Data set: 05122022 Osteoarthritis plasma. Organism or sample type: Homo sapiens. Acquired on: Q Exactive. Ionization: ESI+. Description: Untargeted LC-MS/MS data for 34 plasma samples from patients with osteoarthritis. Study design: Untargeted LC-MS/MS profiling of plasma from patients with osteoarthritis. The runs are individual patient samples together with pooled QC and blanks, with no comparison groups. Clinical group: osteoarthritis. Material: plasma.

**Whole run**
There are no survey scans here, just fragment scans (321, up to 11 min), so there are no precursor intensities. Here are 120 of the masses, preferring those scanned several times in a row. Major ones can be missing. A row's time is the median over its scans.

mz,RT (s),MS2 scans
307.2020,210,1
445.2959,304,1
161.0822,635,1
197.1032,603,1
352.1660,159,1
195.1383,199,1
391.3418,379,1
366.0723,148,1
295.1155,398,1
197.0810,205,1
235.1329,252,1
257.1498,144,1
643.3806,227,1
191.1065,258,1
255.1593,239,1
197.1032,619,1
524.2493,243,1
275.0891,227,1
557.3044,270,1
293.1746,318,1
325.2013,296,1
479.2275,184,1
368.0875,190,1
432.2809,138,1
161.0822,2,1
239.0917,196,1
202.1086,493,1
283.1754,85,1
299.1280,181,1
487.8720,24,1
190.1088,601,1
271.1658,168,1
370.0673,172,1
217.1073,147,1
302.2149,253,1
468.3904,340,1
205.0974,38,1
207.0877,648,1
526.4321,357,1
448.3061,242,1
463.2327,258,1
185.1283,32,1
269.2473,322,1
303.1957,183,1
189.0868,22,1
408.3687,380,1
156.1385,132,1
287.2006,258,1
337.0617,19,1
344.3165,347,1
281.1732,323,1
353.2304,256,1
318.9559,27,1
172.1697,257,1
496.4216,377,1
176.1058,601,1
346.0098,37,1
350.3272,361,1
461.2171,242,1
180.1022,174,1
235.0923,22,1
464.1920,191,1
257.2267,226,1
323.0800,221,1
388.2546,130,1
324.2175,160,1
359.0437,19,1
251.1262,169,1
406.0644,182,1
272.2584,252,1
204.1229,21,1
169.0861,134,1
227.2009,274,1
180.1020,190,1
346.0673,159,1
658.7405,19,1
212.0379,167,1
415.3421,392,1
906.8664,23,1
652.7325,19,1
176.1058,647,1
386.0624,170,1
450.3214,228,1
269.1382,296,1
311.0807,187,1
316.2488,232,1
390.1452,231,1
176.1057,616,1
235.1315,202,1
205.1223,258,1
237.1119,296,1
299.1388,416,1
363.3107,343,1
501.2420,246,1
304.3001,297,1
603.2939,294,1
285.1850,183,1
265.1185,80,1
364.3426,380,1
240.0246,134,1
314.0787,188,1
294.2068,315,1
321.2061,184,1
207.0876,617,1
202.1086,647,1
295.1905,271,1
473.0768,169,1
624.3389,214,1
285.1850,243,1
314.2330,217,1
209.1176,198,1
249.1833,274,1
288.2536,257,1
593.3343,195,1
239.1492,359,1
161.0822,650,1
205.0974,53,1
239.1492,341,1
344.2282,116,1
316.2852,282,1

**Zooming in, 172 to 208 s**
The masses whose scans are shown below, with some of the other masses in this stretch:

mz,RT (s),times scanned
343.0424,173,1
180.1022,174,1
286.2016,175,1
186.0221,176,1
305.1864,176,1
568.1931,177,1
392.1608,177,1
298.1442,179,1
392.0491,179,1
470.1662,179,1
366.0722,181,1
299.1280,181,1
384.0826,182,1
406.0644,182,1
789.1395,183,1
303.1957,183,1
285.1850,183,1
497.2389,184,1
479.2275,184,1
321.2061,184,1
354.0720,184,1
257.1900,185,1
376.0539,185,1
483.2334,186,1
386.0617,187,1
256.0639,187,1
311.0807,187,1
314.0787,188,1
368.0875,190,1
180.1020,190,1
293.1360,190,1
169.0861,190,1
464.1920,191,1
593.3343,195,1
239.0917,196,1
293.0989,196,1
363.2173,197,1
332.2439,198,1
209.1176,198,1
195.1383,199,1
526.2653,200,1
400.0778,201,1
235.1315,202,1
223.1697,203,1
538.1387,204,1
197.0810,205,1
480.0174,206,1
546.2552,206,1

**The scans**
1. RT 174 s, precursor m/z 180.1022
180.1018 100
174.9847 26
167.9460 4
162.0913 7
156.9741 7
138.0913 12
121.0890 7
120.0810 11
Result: Best ion formula, uncertain: C10H14NO2+. The call may need more than this one scan.

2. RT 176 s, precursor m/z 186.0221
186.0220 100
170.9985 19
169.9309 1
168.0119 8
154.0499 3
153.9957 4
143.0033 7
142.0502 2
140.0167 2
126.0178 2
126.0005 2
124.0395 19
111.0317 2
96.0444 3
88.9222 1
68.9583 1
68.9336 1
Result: C7H8NO3S+; most likely C7H7NO3S as [M+H]+. No structure assigned.
Fragment ions:
- m/z 96.0444 C5H6NO+ (C2H2O2S lost)
- m/z 124.0395 C6H6NO2+ (CH2OS lost)
- m/z 126.0005 C5H4NOS+ (C2H4O2 lost)
- m/z 126.0178 C5H4NO3+ (C2H4S lost)
- m/z 140.0167 C6H6NOS+ (CH2O2 lost)
- m/z 142.0502 C6H8NO3+ (CS lost)
- m/z 143.0033 C5H5NO2S+•
- m/z 153.9957 C6H4NO2S+ (CH4O lost)
- m/z 154.0499 C7H8NO3+ (S lost)
- m/z 168.0119 C7H6NO2S+ (H2O lost)
- m/z 170.9985 C6H5NO3S+•
- m/z 186.0220 C7H8NO3S+ (precursor)

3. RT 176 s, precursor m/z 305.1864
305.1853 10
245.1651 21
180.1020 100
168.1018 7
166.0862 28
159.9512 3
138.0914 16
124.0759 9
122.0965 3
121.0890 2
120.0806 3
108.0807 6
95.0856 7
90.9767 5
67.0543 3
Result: Ion formula C17H25N2O3+; adduct and structure open.
Fragment ions:
- m/z 95.0856 C7H11+
- m/z 108.0807 C7H10N+ (C10H15NO3 lost)
- m/z 124.0759 C7H10NO+ (C10H15NO2 lost)
- m/z 138.0914 C8H12NO+ (C9H13NO2 lost)
- m/z 166.0862 C9H12NO2+ (C8H13NO lost)
- m/z 168.1018 C9H14NO2+ (C8H11NO lost)
- m/z 180.1020 C10H14NO2+ (C7H11NO lost)
- m/z 245.1651 C15H21N2O+ (C2H4O2 lost)
- m/z 305.1853 C17H25N2O3+ (precursor)

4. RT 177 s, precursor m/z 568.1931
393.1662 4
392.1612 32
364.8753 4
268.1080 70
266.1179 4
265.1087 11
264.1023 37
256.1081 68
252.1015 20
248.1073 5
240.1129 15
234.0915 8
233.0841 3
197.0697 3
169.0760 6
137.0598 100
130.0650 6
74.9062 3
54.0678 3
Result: [M+H]+ of C28H29N3O10; a weak lead is COc1cc(C2c3[nH]c4ccccc4c3CC3C(=O)N(C)CC(=O)N32)ccc1OC1OC(C(=O)O)C(O)C(O)C1O or something close to it. Likely class: Indoles and derivatives.
Fragment ions:
- m/z 130.0650 C9H8N+
- m/z 137.0598 C8H9O2+
- m/z 169.0760 C11H9N2+
- m/z 234.0915 C16H12NO+
- m/z 240.1129 C14H14N3O+
- m/z 248.1073 C17H14NO+
- m/z 252.1015 C16H14NO2+
- m/z 256.1081 C14H14N3O2+
- m/z 264.1023 C17H14NO2+
- m/z 268.1080 C15H14N3O2+
- m/z 392.1612 C22H22N3O4+ (C6H8O6 lost)

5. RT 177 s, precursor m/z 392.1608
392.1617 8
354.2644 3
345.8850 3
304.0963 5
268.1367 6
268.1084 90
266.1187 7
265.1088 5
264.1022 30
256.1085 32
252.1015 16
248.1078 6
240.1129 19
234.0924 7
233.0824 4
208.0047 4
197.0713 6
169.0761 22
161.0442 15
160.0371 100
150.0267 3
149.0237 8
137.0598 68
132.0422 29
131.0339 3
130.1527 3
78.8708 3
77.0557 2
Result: C22H22N3O4+; most likely C22H21N3O4 as [M+H]+. No structure assigned. Likely class: Indoles and derivatives.
Candidates for C22H21N3O4 [M+H]+, with the chance of each:
- COc1cc(C2c3[nH]c4ccccc4c3CC3C(=O)N(C)CC(=O)N32)ccc1O, p=0.45
- none of these, p=0.55
Fragment ions:
- m/z 137.0598 C8H9O2+
- m/z 149.0237 C8H5O3+
- m/z 169.0761 C11H9N2+
- m/z 197.0713 C12H9N2O+ (C10H13NO3 lost)
- m/z 234.0924 C16H12NO+ (C6H10N2O3 lost)
- m/z 240.1129 C14H14N3O+ (C8H8O3 lost)
- m/z 248.1078 C17H14NO+ (C5H8N2O3 lost)
- m/z 252.1015 C16H14NO2+ (C6H8N2O2 lost)
- m/z 256.1085 C14H14N3O2+ (C8H8O2 lost)
- m/z 264.1022 C17H14NO2+ (C5H8N2O2 lost)
- m/z 266.1187 C17H16NO2+ (C5H6N2O2 lost)
- m/z 268.1084 C15H14N3O2+ (C7H8O2 lost)
- m/z 304.0963 C19H14NO3+ (C3H8N2O lost)
- m/z 392.1617 C22H22N3O4+ (precursor)

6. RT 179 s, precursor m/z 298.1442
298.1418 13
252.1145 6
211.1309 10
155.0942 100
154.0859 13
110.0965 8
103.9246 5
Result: Best ion formula, uncertain: C18H20NO3+.
Fragment ions:
- m/z 110.0965 C7H12N+ (C11H8O3 lost)
- m/z 154.0859 C8H12NO2+ (C10H8O lost)
- m/z 298.1418 C18H20NO3+ (precursor)

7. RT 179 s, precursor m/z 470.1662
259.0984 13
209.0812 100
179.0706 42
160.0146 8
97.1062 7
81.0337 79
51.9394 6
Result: Formula candidates: C21H28NO11+ 0.87. If right, neutral C21H24O11, [M+NH4]+. Assuming C21H28NO11+: assigned product ions: 209.0812 C11H13O4+, 179.0706 C10H11O3+, 81.0337 C5H5O+. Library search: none.

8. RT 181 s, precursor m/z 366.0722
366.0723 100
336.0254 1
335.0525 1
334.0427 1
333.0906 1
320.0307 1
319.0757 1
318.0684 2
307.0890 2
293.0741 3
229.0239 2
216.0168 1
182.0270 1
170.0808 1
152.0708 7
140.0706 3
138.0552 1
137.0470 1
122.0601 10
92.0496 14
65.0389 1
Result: Ion formula C16H14F2N3O3S+; adduct and structure open. Likely class: Benzimidazoles.
Fragment ions:
- m/z 92.0496 C6H6N+
- m/z 122.0601 C7H8NO+
- m/z 138.0552 C7H8NO2+
- m/z 140.0706 C7H10NO2+
- m/z 152.0708 C8H10NO2+
- m/z 182.0270 C8H8NO2S+ (C8H6F2N2O lost)
- m/z 293.0741 C14H11F2N2O3+ (C2H3NS lost)
- m/z 307.0890 C15H13F2N2O3+ (CHNS lost)
- m/z 318.0684 C15H10F2N3O3+ (CH4S lost)
- m/z 320.0307 C14H8F2N3O2S+ (C2H6O lost)
- m/z 335.0525 C15H11F2N3O2S+•
- m/z 336.0254 C14H8F2N3O3S+ (C2H6 lost)
- m/z 366.0723 C16H14F2N3O3S+ (precursor)

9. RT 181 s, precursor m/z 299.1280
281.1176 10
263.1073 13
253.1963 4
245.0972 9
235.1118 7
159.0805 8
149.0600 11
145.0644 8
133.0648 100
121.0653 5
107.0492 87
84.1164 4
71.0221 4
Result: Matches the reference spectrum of Enterolactone. Formula C18H18O4, ion [M+H]+, structure C1(=O)OCC(Cc2cccc(O)c2)C1Cc1cccc(O)c1. (Lignans, neolignans and related compounds / Furanoid lignans).
Fragment ions:
- m/z 107.0492 C7H7O+ (*Cc1cccc(O)c1)
- m/z 121.0653 C8H9O+ (C10H10O3 lost)
- m/z 133.0648 C9H9O+ (C9H10O3 lost)
- m/z 145.0644 C10H9O+ (C8H10O3 lost)
- m/z 149.0600 C9H9O2+ (C9H10O2 lost)
- m/z 159.0805 C11H11O+ (C7H8O3 lost)
- m/z 235.1118 C17H15O+ (CH2O2 + H2O lost)
- m/z 245.0972 C18H13O+ (3 H2O lost)
- m/z 263.1073 C18H15O2+ (2 H2O lost)
- m/z 281.1176 C18H17O3+ (H2O lost)

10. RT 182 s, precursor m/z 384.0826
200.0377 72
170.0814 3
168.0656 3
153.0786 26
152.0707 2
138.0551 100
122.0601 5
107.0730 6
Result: Pantoprazole, C16H15F2N3O4S, [M+H]+, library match (level 2). SMILES COc1ccnc(CS(=O)c2nc3ccc(OC(F)F)cc3[nH]2)c1OC. Belongs to Organoheterocyclic compounds / Benzimidazoles.
Fragment ions:
- m/z 122.0601 C7H8NO+
- m/z 138.0551 C7H8NO2+ (*c1nccc(OC)c1OC)
- m/z 152.0707 C8H10NO2+ (*Cc1nccc(OC)c1OC)
- m/z 153.0786 C8H11NO2+•
- m/z 200.0377 C8H10NO3S+ (*S(=O)Cc1nccc(OC)c1OC)

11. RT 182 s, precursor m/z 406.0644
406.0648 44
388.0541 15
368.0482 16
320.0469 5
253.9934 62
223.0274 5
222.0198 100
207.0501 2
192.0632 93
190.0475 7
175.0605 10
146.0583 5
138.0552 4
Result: Appears at about the same time as scan 10, and together they fit one molecule, C16H15F2N3O4S, as [M+H]+ there and [M+Na]+ here. Putatively Pantoprazole (C16H15F2N3O4S, [M+Na]+): COc1ccnc(CS(=O)c2nc3ccc(OC(F)F)cc3[nH]2)c1OC. (Organoheterocyclic compounds / Benzimidazoles).
Fragment ions:
- m/z 253.9934 C8H5F2N2NaO2S+•
- m/z 388.0541 C16H13F2N3NaO3S+ (H2O lost)
- m/z 406.0648 C16H15F2N3NaO4S+ (precursor)

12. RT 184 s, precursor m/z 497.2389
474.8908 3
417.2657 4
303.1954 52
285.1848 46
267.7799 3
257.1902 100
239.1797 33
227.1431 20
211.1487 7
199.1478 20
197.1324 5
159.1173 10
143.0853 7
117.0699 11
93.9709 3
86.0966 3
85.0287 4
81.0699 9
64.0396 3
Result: C25H37O10+; most likely C25H36O10 as [M+H]+. No structure assigned.
Fragment ions:
- m/z 81.0699 C6H9+
- m/z 117.0699 C9H9+
- m/z 143.0853 C11H11+
- m/z 159.1173 C12H15+
- m/z 197.1324 C15H17+
- m/z 199.1478 C15H19+
- m/z 211.1487 C16H19+
- m/z 227.1431 C16H19O+
- m/z 239.1797 C18H23+
- m/z 257.1902 C18H25O+
- m/z 285.1848 C19H25O2+
- m/z 303.1954 C19H27O3+ (C6H10O7 lost)

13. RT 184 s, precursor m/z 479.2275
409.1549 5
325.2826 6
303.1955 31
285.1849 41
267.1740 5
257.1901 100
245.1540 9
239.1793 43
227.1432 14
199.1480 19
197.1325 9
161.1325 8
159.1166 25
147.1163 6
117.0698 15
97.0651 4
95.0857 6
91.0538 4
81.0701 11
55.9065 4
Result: Comes out with scan 12, and together they fit one molecule, C25H36O10, as [M+H]+ there and [M+H-H2O]+ here. The ion is then C25H35O9+.
Fragment ions:
- m/z 81.0701 C6H9+
- m/z 91.0538 C7H7+
- m/z 95.0857 C7H11+
- m/z 97.0651 C6H9O+
- m/z 117.0698 C9H9+
- m/z 147.1163 C11H15+
- m/z 159.1166 C12H15+
- m/z 161.1325 C12H17+
- m/z 197.1325 C15H17+
- m/z 199.1480 C15H19+
- m/z 227.1432 C16H19O+
- m/z 239.1793 C18H23+
- m/z 245.1540 C16H21O2+
- m/z 257.1901 C18H25O+
- m/z 267.1740 C19H23O+
- m/z 285.1849 C19H25O2+ (C6H10O7 lost)
- m/z 303.1955 C19H27O3+ (C6H8O6 lost)

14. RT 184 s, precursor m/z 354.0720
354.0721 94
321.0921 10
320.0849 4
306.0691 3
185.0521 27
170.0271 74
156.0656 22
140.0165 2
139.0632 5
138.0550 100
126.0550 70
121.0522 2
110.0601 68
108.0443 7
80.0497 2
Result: Neutral formula C15H13F2N3O3S ([M+H]+); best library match 4'-O-Demethyl pantoprazole sulfide, SMILES COc1c(CSc2nc3ccc(OC(F)F)cc3[nH]2)[nH]ccc1=O.
Fragment ions:
- m/z 108.0443 C6H6NO+
- m/z 110.0601 C6H8NO+
- m/z 126.0550 C6H8NO2+ (*c1[nH]ccc(=O)c1OC)
- m/z 138.0550 C7H8NO2+ (*Cc1[nH]ccc(=O)c1OC)
- m/z 140.0165 C6H6NOS+
- m/z 170.0271 C7H8NO2S+ (*SCc1[nH]ccc(=O)c1OC)
- m/z 185.0521 C8H7F2N2O+ (*c1nc2ccc(OC(F)F)cc2[nH]1)
- m/z 306.0691 C14H10F2N3O3+ (CH4S lost)
- m/z 320.0849 C15H12F2N3O3+ (H2S lost)
- m/z 321.0921 C15H13F2N3O3+•
- m/z 354.0721 C15H14F2N3O3S+ (precursor)

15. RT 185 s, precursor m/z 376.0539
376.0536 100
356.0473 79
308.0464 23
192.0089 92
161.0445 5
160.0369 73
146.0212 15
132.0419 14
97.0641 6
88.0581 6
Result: Comes out with scan 14, and the two masses fit one molecule, C15H13F2N3O3S, as [M+H]+ there and [M+Na]+ here. [M+Na]+ of C15H13F2N3O3S, probably 4'-O-Demethyl pantoprazole sulfide, COc1c(CSc2nc3ccc(OC(F)F)cc3[nH]2)[nH]ccc1=O. Likely class: Benzimidazoles.
Candidates for C15H13F2N3O3S [M+Na]+, with the chance of each:
- 4'-O-Demethyl pantoprazole sulfide, COc1c(CSc2nc3ccc(OC(F)F)cc3[nH]2)[nH]ccc1=O, p=0.75
- COc1c[nH]c(CSc2nc3ccc(OC(F)F)cc3[nH]2)cc1=O (in silico), p=0.03
- none of these, p=0.22
Fragment ions:
- m/z 97.0641 C6H9O+
- m/z 132.0419 C6H7NNaO+
- m/z 146.0212 C6H5NNaO2+
- m/z 160.0369 C7H7NNaO2+
- m/z 356.0473 C15H12FN3NaO3S+ (HF lost)
- m/z 376.0536 C15H13F2N3NaO3S+ (precursor)

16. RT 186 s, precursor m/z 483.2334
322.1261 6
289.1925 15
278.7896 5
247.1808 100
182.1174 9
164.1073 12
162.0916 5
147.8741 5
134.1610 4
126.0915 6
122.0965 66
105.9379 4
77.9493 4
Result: By mass alone: 164.1073 C10H14NO+, 126.0915 C7H12NO+, 122.0965 C8H12N+. Formula: undetermined. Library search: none.

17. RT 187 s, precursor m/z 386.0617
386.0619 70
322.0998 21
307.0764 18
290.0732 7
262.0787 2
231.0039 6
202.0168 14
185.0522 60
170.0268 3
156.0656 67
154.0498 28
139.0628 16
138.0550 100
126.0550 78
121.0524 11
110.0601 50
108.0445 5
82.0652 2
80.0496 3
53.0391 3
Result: C15H14F2N3O5S+; most likely C15H13F2N3O5S as [M+H]+. No structure assigned. Likely class: Benzimidazoles.
Candidates for C15H13F2N3O5S [M+H]+, with the chance of each:
- COc1c(CS(=O)(=O)c2nc3ccc(OC(F)F)cc3[nH]2)[nH]ccc1=O (in silico), p=0.18
- none of these, p=0.82
Fragment ions:
- m/z 108.0445 C6H6NO+
- m/z 110.0601 C6H8NO+
- m/z 126.0550 C6H8NO2+
- m/z 138.0550 C7H8NO2+
- m/z 139.0628 C7H9NO2+•
- m/z 185.0522 C8H7F2N2O+
- m/z 202.0168 C7H8NO4S+ (C8H6F2N2O lost)
- m/z 290.0732 C14H10F2N3O2+ (CH4O3S lost)
- m/z 307.0764 C14H11F2N3O3+•
- m/z 322.0998 C15H14F2N3O3+ (O2S lost)
- m/z 386.0619 C15H14F2N3O5S+ (precursor)

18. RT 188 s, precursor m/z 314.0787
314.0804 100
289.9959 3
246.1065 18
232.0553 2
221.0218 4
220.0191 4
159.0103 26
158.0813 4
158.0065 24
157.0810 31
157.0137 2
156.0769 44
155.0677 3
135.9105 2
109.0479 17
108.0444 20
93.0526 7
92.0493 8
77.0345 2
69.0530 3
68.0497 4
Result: By mass alone: 158.0813 C7H12NO3+, 157.0137 C6H5O5+, 156.0769 C6H10N3O2+, 108.0444 C6H6NO+, 92.0493 C6H6N+, 68.0497 C4H6N+. Formula: undetermined. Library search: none.

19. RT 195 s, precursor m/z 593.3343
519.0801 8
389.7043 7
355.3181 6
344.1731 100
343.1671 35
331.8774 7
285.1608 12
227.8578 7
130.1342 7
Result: Best ion formula, uncertain: C33H45N4O6+. Likely class: Tetrapyrroles and derivatives.
Candidates for C33H44N4O6 [M+H]+, with the chance of each:
- Urobilinogen, CCC1=C(C)C(Cc2[nH]c(Cc3[nH]c(CC4NC(=O)C(C)=C4CC)c(C)c3CCC(=O)O)c(CCC(=O)O)c2C)NC1=O, p=0.45
- CCC=C(C)C(Cc1[nH]c(C=C2N=C(CC3NC(=O)C(C)=C3CC)C(C)=C2CCC(=O)O)c(CCC(=O)O)c1C)NC=O, p=0.03
- none of these, p=0.52
Fragment ions:
- m/z 130.1342 C6H16N3+
- m/z 285.1608 C17H21N2O2+
- m/z 343.1671 C22H21N3O+•
- m/z 344.1731 C19H24N2O4+•

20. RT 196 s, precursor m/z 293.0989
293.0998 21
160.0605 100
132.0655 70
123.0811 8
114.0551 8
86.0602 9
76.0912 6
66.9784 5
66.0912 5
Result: [M+H]+ of C10H16N2O8, probably EDTA, O=C(O)CN(CCN(CC(=O)O)CC(=O)O)CC(=O)O. Likely class: Carboxylic acids and derivatives.
Candidates for C10H16N2O8 [M+H]+, with the chance of each:
- EDTA, O=C(O)CN(CCN(CC(=O)O)CC(=O)O)CC(=O)O, p=0.89
- none of these, p=0.11
Fragment ions:
- m/z 86.0602 C4H8NO+
- m/z 114.0551 C5H8NO2+ (C5H9NO6 lost)
- m/z 123.0811 C8H11O+ (C2H6N2O7 lost)
- m/z 132.0655 C5H10NO3+ (C5H7NO5 lost)
- m/z 160.0605 C6H10NO4+ (*CCN(CC(=O)O)CC(=O)O)
- m/z 293.0998 C10H17N2O8+ (precursor)

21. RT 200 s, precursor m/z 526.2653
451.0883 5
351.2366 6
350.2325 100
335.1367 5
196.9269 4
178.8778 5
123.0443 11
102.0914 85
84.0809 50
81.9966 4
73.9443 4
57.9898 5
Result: Precursor loses C6H8O6 to 350.2325. Formula candidates: C26H40NO10+ 0.72. Assuming C26H40NO10+: fragments: 350.2325 C20H32NO4+, 123.0443 C7H7O2+. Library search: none.

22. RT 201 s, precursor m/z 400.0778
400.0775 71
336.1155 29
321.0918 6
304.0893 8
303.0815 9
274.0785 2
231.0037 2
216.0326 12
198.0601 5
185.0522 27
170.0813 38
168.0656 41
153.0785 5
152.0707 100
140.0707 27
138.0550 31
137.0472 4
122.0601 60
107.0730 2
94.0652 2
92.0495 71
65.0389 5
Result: [M+H]+ of C16H15F2N3O5S, probably COc1ccnc(CS(=O)(=O)c2nc3ccc(OC(F)F)cc3[nH]2)c1OC. Likely class: Benzimidazoles.
Candidates for C16H15F2N3O5S [M+H]+, with the chance of each:
- COc1ccnc(CS(=O)(=O)c2nc3ccc(OC(F)F)cc3[nH]2)c1OC, p=0.81
- none of these, p=0.19
Fragment ions:
- m/z 92.0495 C6H6N+
- m/z 122.0601 C7H8NO+
- m/z 138.0550 C7H8NO2+ (*c1nccc(OC)c1OC)
- m/z 140.0707 C7H10NO2+ (*c1nccc(OC)c1OC)
- m/z 152.0707 C8H10NO2+ (*Cc1nccc(OC)c1OC)
- m/z 185.0522 C8H7F2N2O+ (*c1nc2ccc(OC(F)F)cc2[nH]1)
- m/z 216.0326 C8H10NO4S+ (*S(=O)(=O)Cc1nccc(OC)c1OC)
- m/z 304.0893 C15H12F2N3O2+ (CH4O3S lost)
- m/z 336.1155 C16H16F2N3O3+ (O2S lost)
- m/z 400.0775 C16H16F2N3O5S+ (precursor)

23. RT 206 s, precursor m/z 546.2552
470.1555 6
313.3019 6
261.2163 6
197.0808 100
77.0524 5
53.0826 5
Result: Best ion formula, uncertain: C25H40NO12+.
Candidates for C25H36O12 [M+NH4]+, with the chance of each:
- C=CC1C(OC2OC(CO)C(O)C(O)C2O)OC=C(C(=O)OC2CC3CC(=O)OCC3C2C)C1CCO, p=0.11
- none of these, p=0.89
Fragment ions:
- m/z 197.0808 C10H13O4+

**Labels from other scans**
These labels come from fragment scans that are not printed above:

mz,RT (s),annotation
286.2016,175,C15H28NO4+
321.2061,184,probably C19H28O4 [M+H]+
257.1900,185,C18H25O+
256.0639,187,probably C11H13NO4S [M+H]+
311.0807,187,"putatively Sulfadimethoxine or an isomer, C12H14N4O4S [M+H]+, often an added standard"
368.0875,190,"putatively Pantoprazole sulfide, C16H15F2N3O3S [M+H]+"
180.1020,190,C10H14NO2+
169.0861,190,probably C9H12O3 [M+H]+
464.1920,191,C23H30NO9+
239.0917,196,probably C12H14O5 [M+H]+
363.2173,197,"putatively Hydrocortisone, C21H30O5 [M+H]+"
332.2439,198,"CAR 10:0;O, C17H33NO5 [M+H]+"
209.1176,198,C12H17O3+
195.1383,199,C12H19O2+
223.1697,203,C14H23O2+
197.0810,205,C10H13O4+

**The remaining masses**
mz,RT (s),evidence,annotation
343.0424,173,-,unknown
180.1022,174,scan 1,tentatively C10H14NO2+
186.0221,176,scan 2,probably C7H7NO3S [M+H]+
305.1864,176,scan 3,C17H25N2O3+
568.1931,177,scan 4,"tentatively COc1cc(C2c3[nH]c4ccccc4c3CC3C(=O)N(C)CC(=O)N32)ccc1OC1OC(C(=O)O)C(O)C(O)C1O or an isomer, C28H29N3O10 [M+H]+"
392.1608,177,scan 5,probably C22H21N3O4 [M+H]+
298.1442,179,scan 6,tentatively C18H20NO3+
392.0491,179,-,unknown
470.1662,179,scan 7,unknown
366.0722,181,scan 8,C16H14F2N3O3S+
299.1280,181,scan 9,"putatively Enterolactone, C18H18O4 [M+H]+"
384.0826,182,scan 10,"putatively Pantoprazole, C16H15F2N3O4S [M+H]+"
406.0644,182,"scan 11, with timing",probably [M+Na]+ of the molecule that gives 384.0826 (putatively Pantoprazole)
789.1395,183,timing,probably [2M+Na]+ of the molecule that gives 384.0826 (putatively Pantoprazole)
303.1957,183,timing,probably [M+H-H2O]+ of the molecule that gives 321.2061 (C19H28O4)
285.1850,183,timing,probably [M+H-2H2O]+ of the molecule that gives 321.2061 (C19H28O4)
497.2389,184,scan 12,probably C25H36O10 [M+H]+
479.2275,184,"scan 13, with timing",probably [M+H-H2O]+ of the molecule that gives 497.2389 (C25H36O10)
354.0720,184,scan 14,"putatively 4'-O-Demethyl pantoprazole sulfide, C15H13F2N3O3S [M+H]+"
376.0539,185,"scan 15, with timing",probably [M+Na]+ of the molecule that gives 354.0720 (putatively 4'-O-Demethyl pantoprazole sulfide)
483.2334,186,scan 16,unknown
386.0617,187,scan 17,probably C15H13F2N3O5S [M+H]+
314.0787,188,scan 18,unknown
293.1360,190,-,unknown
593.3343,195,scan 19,tentatively C33H45N4O6+
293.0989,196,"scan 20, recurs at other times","likely EDTA, C10H16N2O8 [M+H]+, usually a lab contaminant (perhaps background, or a peak's tail)"
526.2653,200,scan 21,unknown
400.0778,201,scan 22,"likely COc1ccnc(CS(=O)(=O)c2nc3ccc(OC(F)F)cc3[nH]2)c1OC, C16H15F2N3O5S [M+H]+"
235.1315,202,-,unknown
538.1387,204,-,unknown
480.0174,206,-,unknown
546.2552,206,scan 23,tentatively C25H40NO12+

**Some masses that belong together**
- At 182 s, 3 masses probably come from one molecule, putatively Pantoprazole (C16H15F2N3O4S): 384.0826 [M+H]+, 406.0644 [M+Na]+ and 789.1395 [2M+Na]+.
- At 184 s, 2 masses probably come from one molecule, C25H36O10: 497.2389 [M+H]+ and 479.2275 [M+H-H2O]+.
- At 184 s, 3 masses probably come from one molecule, C19H28O4: 321.2061 [M+H]+, 303.1957 [M+H-H2O]+ and 285.1850 [M+H-2H2O]+.
- At 184 s, 2 masses probably come from one molecule, putatively 4'-O-Demethyl pantoprazole sulfide (C15H13F2N3O3S): 354.0720 [M+H]+ and 376.0539 [M+Na]+.